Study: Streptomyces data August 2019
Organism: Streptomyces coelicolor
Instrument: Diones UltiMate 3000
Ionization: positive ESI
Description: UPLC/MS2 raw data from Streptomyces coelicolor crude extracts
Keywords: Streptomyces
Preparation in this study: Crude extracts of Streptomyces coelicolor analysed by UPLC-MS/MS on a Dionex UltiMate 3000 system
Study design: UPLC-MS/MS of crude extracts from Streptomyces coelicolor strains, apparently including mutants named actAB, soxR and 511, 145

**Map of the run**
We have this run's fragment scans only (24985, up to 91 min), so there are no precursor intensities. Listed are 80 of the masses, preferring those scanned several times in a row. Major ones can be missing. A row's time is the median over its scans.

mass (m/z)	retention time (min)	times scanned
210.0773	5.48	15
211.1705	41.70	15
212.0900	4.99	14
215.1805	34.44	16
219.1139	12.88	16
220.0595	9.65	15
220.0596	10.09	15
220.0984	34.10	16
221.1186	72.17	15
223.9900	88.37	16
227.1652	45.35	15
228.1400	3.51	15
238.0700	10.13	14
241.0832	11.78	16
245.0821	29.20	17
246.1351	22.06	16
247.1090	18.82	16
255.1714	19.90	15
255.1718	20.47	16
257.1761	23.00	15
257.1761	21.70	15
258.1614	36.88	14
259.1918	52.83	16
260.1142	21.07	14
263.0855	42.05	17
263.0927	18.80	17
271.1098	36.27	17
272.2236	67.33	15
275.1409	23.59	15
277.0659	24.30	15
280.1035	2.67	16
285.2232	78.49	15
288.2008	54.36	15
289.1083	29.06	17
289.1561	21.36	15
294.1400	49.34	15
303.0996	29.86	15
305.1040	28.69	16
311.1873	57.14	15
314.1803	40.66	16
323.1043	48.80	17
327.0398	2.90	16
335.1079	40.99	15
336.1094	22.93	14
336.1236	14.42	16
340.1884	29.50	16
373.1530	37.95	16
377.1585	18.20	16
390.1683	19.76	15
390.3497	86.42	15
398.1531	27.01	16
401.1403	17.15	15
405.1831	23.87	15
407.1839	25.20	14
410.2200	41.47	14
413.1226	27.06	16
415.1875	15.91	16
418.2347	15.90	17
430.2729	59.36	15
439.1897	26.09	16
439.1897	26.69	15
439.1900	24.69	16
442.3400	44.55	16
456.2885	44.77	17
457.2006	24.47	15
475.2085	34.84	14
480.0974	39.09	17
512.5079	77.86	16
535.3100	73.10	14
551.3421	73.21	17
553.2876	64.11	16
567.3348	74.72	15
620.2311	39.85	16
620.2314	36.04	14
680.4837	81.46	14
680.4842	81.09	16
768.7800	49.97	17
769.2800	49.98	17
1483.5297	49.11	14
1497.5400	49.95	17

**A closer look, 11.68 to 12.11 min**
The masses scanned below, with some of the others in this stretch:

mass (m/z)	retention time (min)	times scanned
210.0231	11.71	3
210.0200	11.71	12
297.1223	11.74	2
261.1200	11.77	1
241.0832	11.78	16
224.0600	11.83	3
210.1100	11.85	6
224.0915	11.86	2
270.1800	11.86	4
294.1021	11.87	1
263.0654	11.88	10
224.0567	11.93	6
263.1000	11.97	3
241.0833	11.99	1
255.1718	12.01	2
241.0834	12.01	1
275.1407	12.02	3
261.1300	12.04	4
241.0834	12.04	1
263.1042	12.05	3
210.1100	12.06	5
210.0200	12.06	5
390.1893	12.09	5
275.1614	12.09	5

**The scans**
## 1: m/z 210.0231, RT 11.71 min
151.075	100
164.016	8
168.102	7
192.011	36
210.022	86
Likely formula C9H7NO3S ([M+H]+, ion C9H8NO3S+).

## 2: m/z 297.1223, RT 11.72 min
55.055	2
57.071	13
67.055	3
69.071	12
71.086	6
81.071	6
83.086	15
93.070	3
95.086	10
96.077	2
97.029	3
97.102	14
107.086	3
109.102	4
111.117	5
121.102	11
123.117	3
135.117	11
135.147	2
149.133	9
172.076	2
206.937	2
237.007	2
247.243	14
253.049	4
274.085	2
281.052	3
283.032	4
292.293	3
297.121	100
Ion formula probably C15H18N2NaO3+. This ion alone may not settle the call. (p = 0.63).
Peaks: 297.121: C15H18N2NaO3+ precursor | 172.076: C11H10NO+ | 149.133: C11H17+ | 135.117: C10H15+ | 123.117: C9H15+ | 121.102: C9H13+ | 111.117: C8H15+ | 109.102: C8H13+ | 107.086: C8H11+ | 97.102: C7H13+ | 97.029: C5H5O2+ | 95.086: C7H11+ | 93.070: C7H9+ | 83.086: C6H11+ | 81.071: C6H9+ | 71.086: C5H11+ | 69.071: C5H9+ | 67.055: C5H7+ | 57.071: C4H9+ | 55.055: C4H7+

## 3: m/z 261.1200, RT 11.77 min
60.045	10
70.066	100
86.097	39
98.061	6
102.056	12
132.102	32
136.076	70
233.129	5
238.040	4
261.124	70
By mass alone: 102.056 C4H8NO2+, 98.061 C5H8NO+, 86.097 C5H12N+, 70.066 C4H8N+, 60.045 C2H6NO+. Possible markers: 86.097 (leucine or isoleucine immonium), 70.066 (proline immonium). Formula candidates: C9H17N4O5+, score 0.17. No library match.

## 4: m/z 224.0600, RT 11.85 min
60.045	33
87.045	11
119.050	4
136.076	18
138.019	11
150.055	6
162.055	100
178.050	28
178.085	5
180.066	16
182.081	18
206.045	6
By mass alone: 87.045 C4H7O2+, 60.045 C2H6NO+. Formula candidates: C10H11ClN3O+, score 0.24. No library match.

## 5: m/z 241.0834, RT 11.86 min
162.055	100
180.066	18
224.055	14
Composition C10H13N2O5+; not identified further. (p = 1.00).
Peaks: 224.055: C10H10NO5+ (NH3 lost) | 180.066: C9H10NO3+ (CH3NO2 lost) | 162.055: C9H8NO2+ (CH5NO3 lost)

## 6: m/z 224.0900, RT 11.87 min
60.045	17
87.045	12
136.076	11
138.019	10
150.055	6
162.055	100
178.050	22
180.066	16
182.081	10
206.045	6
By mass alone: 87.045 C4H7O2+, 60.045 C2H6NO+. No confident formula. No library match.

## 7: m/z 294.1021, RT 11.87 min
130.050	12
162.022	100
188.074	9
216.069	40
Formula candidates: C11H20NO6S+, score 0.80. If right, neutral C11H19NO6S, [M+H]+. Under C11H20NO6S+: assigned product ions: 216.069 C9H14NO3S+, 188.074 C8H14NO2S+, 162.022 C5H8NO3S+, 130.050 C5H8NO3+. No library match.

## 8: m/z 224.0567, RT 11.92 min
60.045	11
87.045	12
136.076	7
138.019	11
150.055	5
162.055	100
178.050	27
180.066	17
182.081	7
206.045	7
Likely formula C10H9NO5 ([M+H]+, ion C10H10NO5+). (p = 0.87).
Peaks: 206.045: C10H8NO4+ (H2O lost) | 180.066: C9H10NO3+ (CO2 lost) | 178.050: C9H8NO3+ (CH2O2 lost) | 162.055: C9H8NO2+ (CH2O3 lost) | 150.055: C8H8NO2+ (C2H2O3 lost) | 138.019: C6H4NO3+ (C4H6O2 lost) | 136.076: C8H10NO+ (C2O4 lost) | 87.045: C4H7O2+ | 60.045: C2H6NO+

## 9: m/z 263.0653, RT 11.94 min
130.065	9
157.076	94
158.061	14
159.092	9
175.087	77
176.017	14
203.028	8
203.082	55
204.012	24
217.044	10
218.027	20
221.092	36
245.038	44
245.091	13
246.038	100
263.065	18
Composition C10H12N2NaO5+; not identified further. This ion alone may not settle the call. Much of the strong signal is not assigned to this ion.

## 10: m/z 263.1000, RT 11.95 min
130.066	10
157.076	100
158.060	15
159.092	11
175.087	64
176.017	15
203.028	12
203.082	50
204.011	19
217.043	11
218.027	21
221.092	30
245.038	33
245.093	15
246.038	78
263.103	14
No confident formula. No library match.

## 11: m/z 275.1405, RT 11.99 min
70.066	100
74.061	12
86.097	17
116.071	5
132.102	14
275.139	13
Likely formula C15H18N2O3 ([M+H]+, ion C15H19N2O3+). (p = 0.85).
Peaks: 275.139: C15H19N2O3+ precursor | 132.102: C6H14NO2+ | 116.071: C5H10NO2+ | 86.097: C5H12N+ | 74.061: C3H8NO+ | 70.066: C4H8N+

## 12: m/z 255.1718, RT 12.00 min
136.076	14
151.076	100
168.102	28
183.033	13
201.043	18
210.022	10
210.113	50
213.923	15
Likely formula C13H19NO3 ([M+NH4]+, ion C13H23N2O3+). (p = 0.83).
Structure candidates for C13H19NO3 [M+NH4]+, most likely first: CCCC(=O)NCCc1ccc(O)c(OC)c1 (in silico): 0.15 | COc1cc(CCNC(=O)C(C)C)ccc1O (in silico): 0.06 | other: 0.79
Peaks: 210.113: C11H16NO3+ (C2H7N lost) | 168.102: C9H14NO2+ (C4H9NO lost) | 151.076: C9H11O2+ | 136.076: C8H10NO+

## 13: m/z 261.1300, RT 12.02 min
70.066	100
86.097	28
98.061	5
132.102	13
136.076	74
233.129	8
No confident formula. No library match.

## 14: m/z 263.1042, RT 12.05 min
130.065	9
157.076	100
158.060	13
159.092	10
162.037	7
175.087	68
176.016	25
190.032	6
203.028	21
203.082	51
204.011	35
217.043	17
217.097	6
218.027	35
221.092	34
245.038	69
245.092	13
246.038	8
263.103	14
Tentatively CC(=O)N1C(C(=O)O)CC2(O)c3ccccc3NC12 or a related isomer (C13H14N2O4, [M+H]+). (p = 0.50).
Structure candidates for C13H14N2O4 [M+H]+, most likely first: CC(=O)N1C(C(=O)O)CC2(O)c3ccccc3NC12: 0.14 | other: 0.86
Peaks: 263.103: C13H15N2O4+ precursor | 245.092: C13H13N2O3+ (H2O lost) | 221.092: C11H13N2O3+ (C2H2O lost) | 217.097: C12H13N2O2+ (CH2O2 lost) | 203.082: C11H11N2O2+ (C2H4O2 lost) | 175.087: C10H11N2O+ (C3H4O3 lost) | 159.092: C10H11N2+ | 158.060: C10H8NO+ | 157.076: C10H9N2+ | 130.065: C9H8N+

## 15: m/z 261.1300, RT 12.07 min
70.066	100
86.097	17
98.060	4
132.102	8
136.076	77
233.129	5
No confident formula. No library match.

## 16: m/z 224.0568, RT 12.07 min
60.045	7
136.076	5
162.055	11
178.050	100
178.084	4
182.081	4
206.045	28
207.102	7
Ion formula probably C10H10NO5+. This scan alone may not settle the call. (p = 0.86).
Peaks: 206.045: C10H8NO4+ (H2O lost) | 178.050: C9H8NO3+ (CH2O2 lost) | 162.055: C9H8NO2+ (CH2O3 lost) | 136.076: C8H10NO+ (C2O4 lost) | 60.045: C2H6NO+

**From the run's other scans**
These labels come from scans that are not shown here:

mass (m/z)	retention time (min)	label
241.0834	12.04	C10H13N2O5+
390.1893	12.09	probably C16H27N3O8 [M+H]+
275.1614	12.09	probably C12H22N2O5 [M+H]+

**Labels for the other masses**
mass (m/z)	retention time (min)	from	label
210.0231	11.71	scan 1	probably C9H7NO3S [M+H]+
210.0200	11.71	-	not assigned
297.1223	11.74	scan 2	tentatively C15H18N2NaO3+
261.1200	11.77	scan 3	not assigned
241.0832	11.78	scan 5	C10H13N2O5+
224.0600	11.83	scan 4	not assigned
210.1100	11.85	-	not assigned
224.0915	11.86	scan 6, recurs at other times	not assigned (perhaps background, or a peak's tail)
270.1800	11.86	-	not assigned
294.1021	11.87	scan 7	not assigned
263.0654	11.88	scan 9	probably C10H12N2NaO5+ (the spectrum may be mixed)
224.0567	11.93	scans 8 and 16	probably C10H9NO5 [M+H]+
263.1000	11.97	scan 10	not assigned
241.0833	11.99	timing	probably [M+NH4]+ of the molecule that gives 224.0567 (C10H9NO5)
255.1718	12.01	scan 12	probably C13H19NO3 [M+NH4]+
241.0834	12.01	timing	probably [M+NH4]+ of the molecule that gives 224.0567 (C10H9NO5)
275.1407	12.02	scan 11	probably C15H18N2O3 [M+H]+
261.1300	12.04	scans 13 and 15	not assigned
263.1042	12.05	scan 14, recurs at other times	tentatively CC(=O)N1C(C(=O)O)CC2(O)c3ccccc3NC12 or an isomer, C13H14N2O4 [M+H]+ (perhaps background, or a peak's tail)
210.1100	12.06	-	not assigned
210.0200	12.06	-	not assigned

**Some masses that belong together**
- At 11.93 min, 3 masses probably come from one molecule, C10H9NO5: 224.0567 [M+H]+, 241.0833 [M+NH4]+ and 241.0834 [M+NH4]+.